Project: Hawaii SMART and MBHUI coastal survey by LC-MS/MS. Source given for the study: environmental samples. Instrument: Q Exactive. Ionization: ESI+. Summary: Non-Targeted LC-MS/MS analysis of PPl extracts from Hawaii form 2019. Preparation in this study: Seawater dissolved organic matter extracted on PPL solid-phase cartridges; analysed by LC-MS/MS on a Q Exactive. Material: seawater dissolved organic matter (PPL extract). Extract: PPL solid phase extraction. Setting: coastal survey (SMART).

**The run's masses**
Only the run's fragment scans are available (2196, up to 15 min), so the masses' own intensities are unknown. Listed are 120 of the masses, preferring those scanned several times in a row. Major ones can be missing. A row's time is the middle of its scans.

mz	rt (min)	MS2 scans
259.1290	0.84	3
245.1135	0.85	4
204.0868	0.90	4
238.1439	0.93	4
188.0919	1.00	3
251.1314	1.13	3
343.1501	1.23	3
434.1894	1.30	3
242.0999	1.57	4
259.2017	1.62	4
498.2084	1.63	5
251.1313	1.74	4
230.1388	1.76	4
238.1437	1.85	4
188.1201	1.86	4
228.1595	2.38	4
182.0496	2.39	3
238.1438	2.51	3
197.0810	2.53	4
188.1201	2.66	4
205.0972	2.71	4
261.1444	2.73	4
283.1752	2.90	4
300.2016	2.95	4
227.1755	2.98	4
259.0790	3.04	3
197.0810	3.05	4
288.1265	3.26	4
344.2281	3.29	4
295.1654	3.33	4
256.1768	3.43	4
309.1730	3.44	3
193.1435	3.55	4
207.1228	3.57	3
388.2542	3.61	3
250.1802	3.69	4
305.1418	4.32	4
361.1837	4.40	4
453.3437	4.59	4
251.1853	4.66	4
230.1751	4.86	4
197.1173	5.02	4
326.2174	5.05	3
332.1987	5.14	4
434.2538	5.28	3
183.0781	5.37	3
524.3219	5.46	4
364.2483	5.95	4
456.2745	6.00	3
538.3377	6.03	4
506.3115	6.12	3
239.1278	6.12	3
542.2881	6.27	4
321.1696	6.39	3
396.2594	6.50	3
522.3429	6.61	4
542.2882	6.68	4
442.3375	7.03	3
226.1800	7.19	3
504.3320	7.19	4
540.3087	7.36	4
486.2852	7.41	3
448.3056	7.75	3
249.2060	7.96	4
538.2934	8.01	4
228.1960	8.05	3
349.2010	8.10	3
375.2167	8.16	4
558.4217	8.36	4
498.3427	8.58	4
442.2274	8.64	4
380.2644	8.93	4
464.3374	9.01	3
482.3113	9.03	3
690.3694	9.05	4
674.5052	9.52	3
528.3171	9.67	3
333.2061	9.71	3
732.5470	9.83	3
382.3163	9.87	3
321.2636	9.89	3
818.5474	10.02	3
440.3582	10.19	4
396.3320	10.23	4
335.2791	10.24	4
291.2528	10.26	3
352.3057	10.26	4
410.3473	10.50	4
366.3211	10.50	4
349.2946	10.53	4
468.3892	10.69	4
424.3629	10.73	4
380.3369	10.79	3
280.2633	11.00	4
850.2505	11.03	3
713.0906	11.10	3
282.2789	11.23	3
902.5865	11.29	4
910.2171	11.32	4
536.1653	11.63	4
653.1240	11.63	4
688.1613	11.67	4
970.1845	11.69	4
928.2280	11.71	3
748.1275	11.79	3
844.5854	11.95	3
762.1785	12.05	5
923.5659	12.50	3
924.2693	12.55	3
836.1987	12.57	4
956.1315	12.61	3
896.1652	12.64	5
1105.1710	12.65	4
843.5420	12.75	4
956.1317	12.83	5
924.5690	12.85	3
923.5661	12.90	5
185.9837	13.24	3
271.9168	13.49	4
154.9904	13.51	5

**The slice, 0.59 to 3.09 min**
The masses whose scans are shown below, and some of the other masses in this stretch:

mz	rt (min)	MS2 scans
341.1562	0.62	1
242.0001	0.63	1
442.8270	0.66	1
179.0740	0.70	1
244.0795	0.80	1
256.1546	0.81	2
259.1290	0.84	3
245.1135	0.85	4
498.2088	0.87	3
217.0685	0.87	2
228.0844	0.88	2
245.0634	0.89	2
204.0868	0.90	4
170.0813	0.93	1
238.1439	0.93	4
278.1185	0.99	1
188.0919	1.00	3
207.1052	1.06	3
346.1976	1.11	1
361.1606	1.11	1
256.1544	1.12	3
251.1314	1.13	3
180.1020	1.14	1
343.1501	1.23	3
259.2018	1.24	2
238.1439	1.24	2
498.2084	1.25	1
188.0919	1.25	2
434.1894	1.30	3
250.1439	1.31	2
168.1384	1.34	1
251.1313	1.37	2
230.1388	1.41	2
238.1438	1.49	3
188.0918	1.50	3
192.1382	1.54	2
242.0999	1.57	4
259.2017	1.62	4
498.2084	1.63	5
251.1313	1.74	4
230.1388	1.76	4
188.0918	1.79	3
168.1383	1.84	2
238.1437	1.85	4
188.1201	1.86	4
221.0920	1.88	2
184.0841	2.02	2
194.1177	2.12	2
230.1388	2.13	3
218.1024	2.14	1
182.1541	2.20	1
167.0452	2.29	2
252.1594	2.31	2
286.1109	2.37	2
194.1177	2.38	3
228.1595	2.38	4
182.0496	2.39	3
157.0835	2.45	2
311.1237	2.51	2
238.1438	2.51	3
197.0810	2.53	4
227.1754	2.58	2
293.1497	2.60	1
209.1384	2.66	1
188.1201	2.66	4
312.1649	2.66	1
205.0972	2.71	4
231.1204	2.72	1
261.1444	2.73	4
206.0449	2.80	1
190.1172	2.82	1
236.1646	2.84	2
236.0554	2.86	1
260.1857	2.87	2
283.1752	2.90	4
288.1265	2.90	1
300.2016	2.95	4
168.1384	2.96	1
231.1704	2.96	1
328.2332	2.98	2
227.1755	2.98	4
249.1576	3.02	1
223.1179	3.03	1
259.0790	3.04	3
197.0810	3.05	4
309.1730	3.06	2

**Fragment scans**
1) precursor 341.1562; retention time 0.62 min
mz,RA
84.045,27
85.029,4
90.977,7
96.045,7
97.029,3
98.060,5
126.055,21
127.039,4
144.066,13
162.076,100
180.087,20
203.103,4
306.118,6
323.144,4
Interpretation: Ion C12H25N2O9+, likely [M+H]+ of C12H24N2O9; structure open. Estimated probability 0.98.
Peak formulas, by exact mass: 180.087 C6H14NO5+; 162.076 C6H12NO4+; 144.066 C6H10NO3+; 126.055 C6H8NO2+; 98.060 C5H8NO+; 96.045 C5H6NO+; 85.029 C4H5O2+; 84.045 C4H6NO+

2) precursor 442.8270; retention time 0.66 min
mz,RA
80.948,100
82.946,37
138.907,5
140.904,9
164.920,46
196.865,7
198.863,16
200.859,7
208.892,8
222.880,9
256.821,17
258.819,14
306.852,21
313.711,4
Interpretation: Likely inorganic or metal-containing ion. Estimated probability 0.65.

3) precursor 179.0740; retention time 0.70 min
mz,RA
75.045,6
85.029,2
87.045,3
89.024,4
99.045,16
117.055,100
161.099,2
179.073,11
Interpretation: (4-carboxy-3-hydroxybutyl)-dimethylsulfanium, C[S+](C)CCC(O)CC(=O)O or a close isomer (C7H15O3S, [M]+). Estimated probability 0.96.
Peak formulas, by exact mass: 179.073 C7H15O3S+ (precursor); 117.055 C5H9O3+; 99.045 C5H7O2+; 89.024 C3H5O3+; 75.045 C3H7O2+

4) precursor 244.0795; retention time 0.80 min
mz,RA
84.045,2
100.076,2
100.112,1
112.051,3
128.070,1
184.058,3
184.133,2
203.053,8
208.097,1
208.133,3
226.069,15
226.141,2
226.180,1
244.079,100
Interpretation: Ion formula C8H15NNaO6+; adduct and structure open. Estimated probability 0.97.
Peak formulas, by exact mass: 244.079 C8H15NNaO6+ (precursor); 226.069 C8H13NNaO5+; 203.053 C6H12NaO6+; 184.058 C6H11NNaO4+; 128.070 C6H10NO2+; 100.076 C5H10NO+; 84.045 C4H6NO+

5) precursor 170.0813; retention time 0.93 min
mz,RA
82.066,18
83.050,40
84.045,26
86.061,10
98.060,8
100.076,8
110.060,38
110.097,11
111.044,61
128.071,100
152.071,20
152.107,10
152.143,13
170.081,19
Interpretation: Level 3: related to the [M+H]+ ion of 2-Acetamidophenol, CC(=O)Nc1ccccc1O, with +H2O (+18.0106 Da). That gives C8H12NO3+. The formula is firmer than the structure.
Peak formulas, by exact mass: 170.081 C8H12NO3+ (precursor); 152.071 C8H10NO2+; 128.071 C6H10NO2+; 111.044 C6H7O2+; 110.060 C6H8NO+; 100.076 C5H10NO+; 98.060 C5H8NO+; 83.050 C5H7O+; 82.066 C5H8N+

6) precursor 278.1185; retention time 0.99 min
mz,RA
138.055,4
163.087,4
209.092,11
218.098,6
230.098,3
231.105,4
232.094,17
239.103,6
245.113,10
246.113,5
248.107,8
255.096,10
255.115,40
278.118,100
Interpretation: Precursor loses C2H4O2 to 218.098. No formula scored well. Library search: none.

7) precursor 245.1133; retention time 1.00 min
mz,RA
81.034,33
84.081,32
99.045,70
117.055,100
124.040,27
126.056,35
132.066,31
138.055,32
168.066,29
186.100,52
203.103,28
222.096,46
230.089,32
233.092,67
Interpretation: Ion formula C10H17N2O5+; adduct and structure open. Estimated probability 0.95.
Peak formulas, by exact mass: 230.089 C9H14N2O5+•; 203.103 C8H15N2O4+; 168.066 C8H10NO3+; 138.055 C7H8NO2+; 132.066 C5H10NO3+; 126.056 C6H8NO2+; 124.040 C6H6NO2+; 117.055 C5H9O3+; 99.045 C5H7O2+; 84.081 C5H10N+; 81.034 C5H5O+

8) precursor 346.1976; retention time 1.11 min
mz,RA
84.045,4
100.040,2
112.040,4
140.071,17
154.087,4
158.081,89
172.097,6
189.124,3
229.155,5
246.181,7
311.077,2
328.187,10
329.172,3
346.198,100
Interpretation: Ion C15H28N3O6+, likely [M+H]+ of C15H27N3O6; structure open. Estimated probability 0.98.
Structure candidates for C15H27N3O6 [M+H]+, most likely first: O=C(O)CCC(=O)NCCCCNCCCNC(=O)CCC(=O)O (in silico): 0.22; not listed: 0.78
Peak formulas, by exact mass: 346.198 C15H28N3O6+ (precursor); 328.187 C15H26N3O5+; 246.181 C11H24N3O3+; 229.155 C11H21N2O3+; 172.097 C8H14NO3+; 158.081 C7H12NO3+; 154.087 C8H12NO2+; 140.071 C7H10NO2+; 112.040 C5H6NO2+; 84.045 C4H6NO+

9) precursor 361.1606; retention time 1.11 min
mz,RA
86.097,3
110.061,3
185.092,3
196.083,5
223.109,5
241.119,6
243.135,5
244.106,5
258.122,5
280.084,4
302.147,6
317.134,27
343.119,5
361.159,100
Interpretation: Ion C15H25N2O8+, likely [M+H]+ of C15H24N2O8; structure open. Estimated probability 0.98.
Structure candidates for C15H24N2O8 [M+H]+, most likely first: COC1=C(NC(C(=O)O)C(C)O)CC(O)(CO)CC1=NC=C(O)CO (in silico): 0.18; COC1=C(NCC(C)=O)CC(O)(CO)C(O)C1=NC(C(=O)O)C(C)O: 0.05; not listed: 0.77
Peak formulas, by exact mass: 361.159 C15H25N2O8+ (precursor); 317.134 C13H21N2O7+; 302.147 C13H22N2O6+•; 258.122 C11H18N2O5+•; 244.106 C10H16N2O5+•; 243.135 C11H19N2O4+; 241.119 C11H17N2O4+; 223.109 C11H15N2O3+; 185.092 C8H13N2O3+; 110.061 C6H8NO+; 86.097 C5H12N+

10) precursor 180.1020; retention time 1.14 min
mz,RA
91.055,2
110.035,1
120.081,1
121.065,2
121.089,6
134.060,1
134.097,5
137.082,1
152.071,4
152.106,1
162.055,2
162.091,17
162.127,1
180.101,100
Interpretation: Ion C10H14NO2+, likely [M+H]+ of C10H13NO2; structure open. Estimated probability 0.90.
Structure candidates for C10H13NO2 [M+H]+, most likely first: fusaric acid, CCCCc1ccc(C(=O)O)nc1: 0.10; 3-(5-ethyl-2-pyridinyl)propanoic acid, CCc1ccc(CCC(=O)O)nc1: 0.04; not listed: 0.86
Peak formulas, by exact mass: 180.101 C10H14NO2+ (precursor); 162.091 C10H12NO+; 152.106 C9H14NO+; 152.071 C8H10NO2+; 134.097 C9H12N+; 134.060 C8H8NO+; 121.089 C8H11N+•; 121.065 C8H9O+; 120.081 C8H10N+; 91.055 C7H7+

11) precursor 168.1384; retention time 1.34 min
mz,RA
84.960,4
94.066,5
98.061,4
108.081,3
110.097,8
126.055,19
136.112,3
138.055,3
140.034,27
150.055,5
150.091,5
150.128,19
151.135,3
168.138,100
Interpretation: Ion C10H18NO+, likely [M+H]+ of C10H17NO; structure open.

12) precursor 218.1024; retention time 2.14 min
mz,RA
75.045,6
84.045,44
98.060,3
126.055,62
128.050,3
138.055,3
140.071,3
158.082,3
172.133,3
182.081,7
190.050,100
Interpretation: Ion formula C9H16NO5+; adduct and structure open. Estimated probability 1.00.
Peak formulas, by exact mass: 182.081 C9H12NO3+; 126.055 C6H8NO2+; 84.045 C4H6NO+; 75.045 C3H7O2+

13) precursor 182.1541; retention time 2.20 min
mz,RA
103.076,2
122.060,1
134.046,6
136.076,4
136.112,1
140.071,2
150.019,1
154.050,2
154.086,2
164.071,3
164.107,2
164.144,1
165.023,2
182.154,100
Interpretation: Best ion formula, uncertain: C11H20NO+.

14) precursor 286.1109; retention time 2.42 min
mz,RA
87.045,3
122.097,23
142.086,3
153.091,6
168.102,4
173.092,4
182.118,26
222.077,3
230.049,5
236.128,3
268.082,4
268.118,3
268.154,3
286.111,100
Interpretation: Precursor loses C4H8 to 230.049. By mass alone: 153.091 C9H13O2+, 142.086 C7H12NO2+, 122.097 C8H12N+, 87.045 C4H7O2+. Tentative formulas, best first: C13H20NO4S+ 0.42. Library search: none.

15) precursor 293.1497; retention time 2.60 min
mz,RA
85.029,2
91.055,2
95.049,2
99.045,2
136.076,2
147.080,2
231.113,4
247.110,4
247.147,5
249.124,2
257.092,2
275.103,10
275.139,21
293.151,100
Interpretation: Best ion formula, uncertain: C15H21N2O4+. Estimated probability 0.72.
Structure candidates for C15H20N2O4 [M+H]+, most likely first: Epiderstatin, CC1CC(C)C(O)=NC1=CC(=O)CC1CC(=O)N=C(O)C1: 0.19; not listed: 0.81
Peak formulas, by exact mass: 293.151 C15H21N2O4+ (precursor); 275.139 C15H19N2O3+; 249.124 C13H17N2O3+; 231.113 C13H15N2O2+; 147.080 C10H11O+; 136.076 C8H10NO+; 99.045 C5H7O2+; 95.049 C6H7O+; 91.055 C7H7+; 85.029 C4H5O2+

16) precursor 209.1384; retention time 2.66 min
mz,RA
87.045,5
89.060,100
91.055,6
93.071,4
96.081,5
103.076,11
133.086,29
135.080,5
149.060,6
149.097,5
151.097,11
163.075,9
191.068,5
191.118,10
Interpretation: Ion C9H21O5+, likely [M+H]+ of C9H20O5; structure open. Estimated probability 0.97.
Peak formulas, by exact mass: 151.097 C6H15O4+; 133.086 C6H13O3+; 103.076 C5H11O2+; 93.071 C7H9+; 91.055 C7H7+; 89.060 C4H9O2+; 87.045 C4H7O2+

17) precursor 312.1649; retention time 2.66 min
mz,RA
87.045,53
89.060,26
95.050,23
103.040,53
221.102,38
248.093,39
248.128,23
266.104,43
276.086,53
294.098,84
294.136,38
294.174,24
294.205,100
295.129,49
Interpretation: Precursor loses C3H9NO2 to 221.102. By mass alone: 103.040 C4H7O3+, 95.050 C6H7O+, 89.060 C4H9O2+, 87.045 C4H7O2+. Often a marker: 89.060 (polyethylene glycol unit); isomers are possible. No formula scored well. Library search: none.

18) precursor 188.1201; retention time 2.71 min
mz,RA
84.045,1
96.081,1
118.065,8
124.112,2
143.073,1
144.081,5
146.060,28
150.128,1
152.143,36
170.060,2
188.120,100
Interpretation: Tentatively 1-(chloromethyl)-2,3,4,6,7,8,9,9a-octahydro-1H-quinolizine, ClCC1CCCN2CCCCC12 (C10H18ClN, [M+H]+).

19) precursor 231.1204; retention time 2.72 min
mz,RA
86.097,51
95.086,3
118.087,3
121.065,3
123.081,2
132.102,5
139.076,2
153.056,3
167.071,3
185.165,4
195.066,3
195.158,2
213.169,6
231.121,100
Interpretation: Comes out with scan 16, and together they fit one molecule, C9H20O5, as [M+H]+ there and [M+Na]+ here. Going by this scan only: By mass alone: 95.086 C7H11+, 86.097 C5H12N+. Often a marker: 86.097 (leucine or isoleucine immonium); isomers are possible. No formula scored well. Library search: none.

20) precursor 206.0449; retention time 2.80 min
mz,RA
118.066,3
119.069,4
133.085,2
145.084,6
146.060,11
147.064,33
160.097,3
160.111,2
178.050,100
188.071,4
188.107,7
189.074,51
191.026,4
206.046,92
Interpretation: Ion C10H8NO4+, likely [M+H]+ of C10H7NO4; structure open. Estimated probability 0.99. Likely class: Quinolines and derivatives.
Structure candidates for C10H7NO4 [M+H]+, most likely first: xanthurenic acid, O=C(O)c1cc(O)c2cccc(O)c2n1: 0.38; 6-hydroxykynurenic acid, O=C(O)c1cc(=O)c2cc(O)ccc2[nH]1: 0.06; (8-hydroxy-4-oxo-1H-quinolin-2-yl) formate, O=COc1cc(=O)c2cccc(O)c2[nH]1: 0.03; not listed: 0.53
Peak formulas, by exact mass: 206.046 C10H8NO4+ (precursor); 178.050 C9H8NO3+

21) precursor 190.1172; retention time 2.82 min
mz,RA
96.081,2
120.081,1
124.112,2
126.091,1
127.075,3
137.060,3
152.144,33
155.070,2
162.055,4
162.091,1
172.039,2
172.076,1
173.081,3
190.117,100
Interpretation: Best ion formula, uncertain: C10H19ClN+. What was isolated is the M+2 isotope of that ion. Estimated probability 0.67.

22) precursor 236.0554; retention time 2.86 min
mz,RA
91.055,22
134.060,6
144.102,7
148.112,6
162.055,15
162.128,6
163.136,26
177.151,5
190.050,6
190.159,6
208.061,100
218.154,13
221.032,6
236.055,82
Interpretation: Ion C11H10NO5+, likely [M+H]+ of C11H9NO5; structure open. Estimated probability 0.75.
Peak formulas, by exact mass: 236.055 C11H10NO5+ (precursor); 208.061 C10H10NO4+; 190.050 C10H8NO3+; 162.055 C9H8NO2+; 134.060 C8H8NO+; 91.055 C7H7+

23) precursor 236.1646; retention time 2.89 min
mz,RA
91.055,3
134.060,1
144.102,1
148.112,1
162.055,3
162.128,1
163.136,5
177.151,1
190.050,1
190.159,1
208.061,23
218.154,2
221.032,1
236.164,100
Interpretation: Ion C14H22NO2+, likely [M+H]+ of C14H21NO2; structure open.

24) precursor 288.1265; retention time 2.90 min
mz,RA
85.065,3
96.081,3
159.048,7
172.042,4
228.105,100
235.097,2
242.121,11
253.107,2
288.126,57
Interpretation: C13H22NO4S+ fits the precursor's mass; [M+H]+ of C13H21NO4S. Structure not assigned.
Peak formulas, by exact mass: 288.126 C13H22NO4S+ (precursor); 242.121 C12H20NO2S+; 228.105 C11H18NO2S+; 172.042 C7H10NO2S+; 159.048 C7H11O2S+

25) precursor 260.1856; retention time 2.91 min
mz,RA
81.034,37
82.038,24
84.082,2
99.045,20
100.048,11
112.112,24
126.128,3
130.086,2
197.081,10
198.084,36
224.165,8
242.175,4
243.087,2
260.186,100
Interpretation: Best ion formula, uncertain: C13H26NO4+. Estimated probability 0.80.
Peak formulas, by exact mass: 260.186 C13H26NO4+ (precursor); 242.175 C13H24NO3+; 224.165 C13H22NO2+; 130.086 C6H12NO2+; 126.128 C8H16N+; 112.112 C7H14N+; 99.045 C5H7O2+; 84.082 C5H10N+; 81.034 C5H5O+

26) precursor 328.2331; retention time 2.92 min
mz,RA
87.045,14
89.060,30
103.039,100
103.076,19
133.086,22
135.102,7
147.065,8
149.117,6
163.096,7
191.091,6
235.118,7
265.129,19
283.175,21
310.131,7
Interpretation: Ion C14H34NO7+, likely [M+NH4]+ of C14H30O7; structure open. Estimated probability 0.89.
Peak formulas, by exact mass: 283.175 C12H27O7+; 163.096 C7H15O4+; 149.117 C7H17O3+; 147.065 C6H11O4+; 135.102 C6H15O3+; 133.086 C6H13O3+; 103.076 C5H11O2+; 103.039 C4H7O3+; 89.060 C4H9O2+; 87.045 C4H7O2+

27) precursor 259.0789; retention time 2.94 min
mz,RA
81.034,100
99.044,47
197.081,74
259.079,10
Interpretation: Ion C9H16NaO7+, likely [M+Na]+ of C9H16O7; structure open. Another ion of the same compound would help confirm this. Estimated probability 0.71.
Peak formulas, by exact mass: 259.079 C9H16NaO7+ (precursor); 99.044 C5H7O2+; 81.034 C5H5O+

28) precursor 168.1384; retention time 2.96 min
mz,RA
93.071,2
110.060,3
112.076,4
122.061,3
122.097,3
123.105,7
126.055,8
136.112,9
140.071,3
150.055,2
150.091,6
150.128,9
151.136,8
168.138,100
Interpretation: Ion formula C10H18NO+; adduct and structure open. Estimated probability 0.99.
Peak formulas, by exact mass: 168.138 C10H18NO+ (precursor); 150.128 C10H16N+; 136.112 C9H14N+; 122.097 C8H12N+; 112.076 C6H10NO+; 110.060 C6H8NO+; 93.071 C7H9+

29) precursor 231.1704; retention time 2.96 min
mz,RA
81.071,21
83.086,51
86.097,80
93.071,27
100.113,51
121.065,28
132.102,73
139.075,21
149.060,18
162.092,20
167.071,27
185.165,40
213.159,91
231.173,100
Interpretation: Ion C11H23N2O3+, likely [M+H]+ of C11H22N2O3; structure open. Estimated probability 0.92.
Peak formulas, by exact mass: 231.173 C11H23N2O3+ (precursor); 213.159 C11H21N2O2+; 185.165 C10H21N2O+; 139.075 C8H11O2+; 132.102 C6H14NO2+; 121.065 C8H9O+; 100.113 C6H14N+; 93.071 C7H9+; 86.097 C5H12N+; 83.086 C6H11+; 81.071 C6H9+

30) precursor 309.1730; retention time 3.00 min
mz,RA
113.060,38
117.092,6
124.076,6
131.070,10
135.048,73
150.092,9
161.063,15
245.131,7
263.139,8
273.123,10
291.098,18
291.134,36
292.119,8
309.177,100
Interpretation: By mass alone: 150.092 C9H12NO+, 131.070 C6H11O3+, 124.076 C7H10NO+, 117.092 C6H13O2+. No formula scored well. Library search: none.

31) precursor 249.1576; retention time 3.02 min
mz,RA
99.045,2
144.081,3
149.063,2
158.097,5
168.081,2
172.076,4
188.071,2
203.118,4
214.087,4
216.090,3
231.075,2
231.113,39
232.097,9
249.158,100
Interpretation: Ion formula C12H22N2NaO2+; adduct and structure open. Another ion of the same compound would help confirm this.

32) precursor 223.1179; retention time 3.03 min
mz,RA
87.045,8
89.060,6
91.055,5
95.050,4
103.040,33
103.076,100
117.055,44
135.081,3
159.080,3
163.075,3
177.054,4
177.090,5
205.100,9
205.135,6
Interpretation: Ion C9H19O6+, likely [M+H]+ of C9H18O6; structure open. Estimated probability 0.95.
Peak formulas, by exact mass: 117.055 C5H9O3+; 103.076 C5H11O2+; 103.040 C4H7O3+; 95.050 C6H7O+; 91.055 C7H7+; 89.060 C4H9O2+; 87.045 C4H7O2+

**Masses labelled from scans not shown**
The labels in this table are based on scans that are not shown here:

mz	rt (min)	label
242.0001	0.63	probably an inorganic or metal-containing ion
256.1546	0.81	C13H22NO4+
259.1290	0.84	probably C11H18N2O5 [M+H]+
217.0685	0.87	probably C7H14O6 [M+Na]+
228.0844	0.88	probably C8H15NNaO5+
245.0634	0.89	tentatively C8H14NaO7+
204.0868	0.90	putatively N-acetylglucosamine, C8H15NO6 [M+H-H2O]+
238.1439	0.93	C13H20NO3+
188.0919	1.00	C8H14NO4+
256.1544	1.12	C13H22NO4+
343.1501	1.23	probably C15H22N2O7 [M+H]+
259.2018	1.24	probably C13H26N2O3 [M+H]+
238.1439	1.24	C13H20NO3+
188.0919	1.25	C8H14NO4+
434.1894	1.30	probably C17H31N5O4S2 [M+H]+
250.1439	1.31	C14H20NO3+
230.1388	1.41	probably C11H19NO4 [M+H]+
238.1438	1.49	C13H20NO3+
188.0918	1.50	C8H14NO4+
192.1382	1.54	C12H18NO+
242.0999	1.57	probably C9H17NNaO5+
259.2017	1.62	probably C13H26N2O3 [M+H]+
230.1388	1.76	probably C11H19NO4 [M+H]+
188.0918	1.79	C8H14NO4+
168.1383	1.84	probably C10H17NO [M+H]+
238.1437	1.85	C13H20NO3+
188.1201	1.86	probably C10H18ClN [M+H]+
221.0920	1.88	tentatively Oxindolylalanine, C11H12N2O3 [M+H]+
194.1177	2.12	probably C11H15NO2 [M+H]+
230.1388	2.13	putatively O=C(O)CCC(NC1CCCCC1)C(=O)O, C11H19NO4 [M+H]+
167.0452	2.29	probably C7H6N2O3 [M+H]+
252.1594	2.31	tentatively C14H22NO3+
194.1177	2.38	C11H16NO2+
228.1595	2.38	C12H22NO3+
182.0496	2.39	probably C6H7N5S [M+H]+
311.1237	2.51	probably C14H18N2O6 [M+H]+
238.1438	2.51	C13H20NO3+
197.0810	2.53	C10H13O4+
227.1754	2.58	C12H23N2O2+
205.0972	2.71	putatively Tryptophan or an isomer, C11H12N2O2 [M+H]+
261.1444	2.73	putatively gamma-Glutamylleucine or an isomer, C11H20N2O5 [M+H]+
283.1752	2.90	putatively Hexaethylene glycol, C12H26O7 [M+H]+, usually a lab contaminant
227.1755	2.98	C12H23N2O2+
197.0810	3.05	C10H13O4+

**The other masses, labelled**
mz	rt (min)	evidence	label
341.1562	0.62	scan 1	probably C12H24N2O9 [M+H]+
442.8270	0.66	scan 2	probably an inorganic or metal-containing ion
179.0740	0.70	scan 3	(4-carboxy-3-hydroxybutyl)-dimethylsulfanium or an isomer, C7H15O3S [M]+
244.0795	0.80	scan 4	C8H15NNaO6+
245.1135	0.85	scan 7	C10H17N2O5+
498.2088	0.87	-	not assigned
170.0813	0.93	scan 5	C8H12NO3+
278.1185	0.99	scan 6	not assigned
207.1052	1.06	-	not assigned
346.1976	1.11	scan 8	probably C15H27N3O6 [M+H]+
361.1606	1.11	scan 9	probably C15H24N2O8 [M+H]+
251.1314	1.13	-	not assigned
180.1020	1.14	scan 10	probably C10H13NO2 [M+H]+
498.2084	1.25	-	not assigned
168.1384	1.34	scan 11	probably C10H17NO [M+H]+
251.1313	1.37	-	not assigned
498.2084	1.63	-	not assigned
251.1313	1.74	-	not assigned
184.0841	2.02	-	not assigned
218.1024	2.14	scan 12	C9H16NO5+
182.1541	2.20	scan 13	tentatively C11H20NO+
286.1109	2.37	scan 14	not assigned
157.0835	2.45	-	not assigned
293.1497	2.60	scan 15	tentatively C15H21N2O4+
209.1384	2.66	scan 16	probably C9H20O5 [M+H]+
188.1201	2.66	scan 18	tentatively 1-(chloromethyl)-2,3,4,6,7,8,9,9a-octahydro-1H-quinolizine, C10H18ClN [M+H]+
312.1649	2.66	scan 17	not assigned
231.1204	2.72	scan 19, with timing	probably [M+Na]+ of the molecule that gives 209.1384 (C9H20O5)
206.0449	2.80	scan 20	probably C10H7NO4 [M+H]+
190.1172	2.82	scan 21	perhaps an isotope peak of C10H19ClN+
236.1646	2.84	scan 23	probably C14H21NO2 [M+H]+
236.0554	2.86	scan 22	probably C11H9NO5 [M+H]+
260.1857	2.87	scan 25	tentatively C13H26NO4+
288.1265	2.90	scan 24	probably C13H21NO4S [M+H]+
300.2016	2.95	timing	probably [M+NH4]+ of the molecule that gives 283.1752 (putatively Hexaethylene glycol), usually a lab contaminant
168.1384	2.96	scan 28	C10H18NO+
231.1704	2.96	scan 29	probably C11H22N2O3 [M+H]+
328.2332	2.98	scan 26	probably C14H30O7 [M+NH4]+
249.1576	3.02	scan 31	probably C12H22N2NaO2+
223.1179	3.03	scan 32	probably C9H18O6 [M+H]+
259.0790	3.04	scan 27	probably C9H16O7 [M+Na]+
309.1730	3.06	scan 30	not assigned

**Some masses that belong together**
- At 2.66 min, 2 masses probably come from one molecule, C9H20O5: 209.1384 [M+H]+ and 231.1204 [M+Na]+.
- At 2.90 min, 2 masses probably come from one molecule, putatively Hexaethylene glycol (C12H26O7), usually a lab contaminant: 283.1752 [M+H]+ and 300.2016 [M+NH4]+.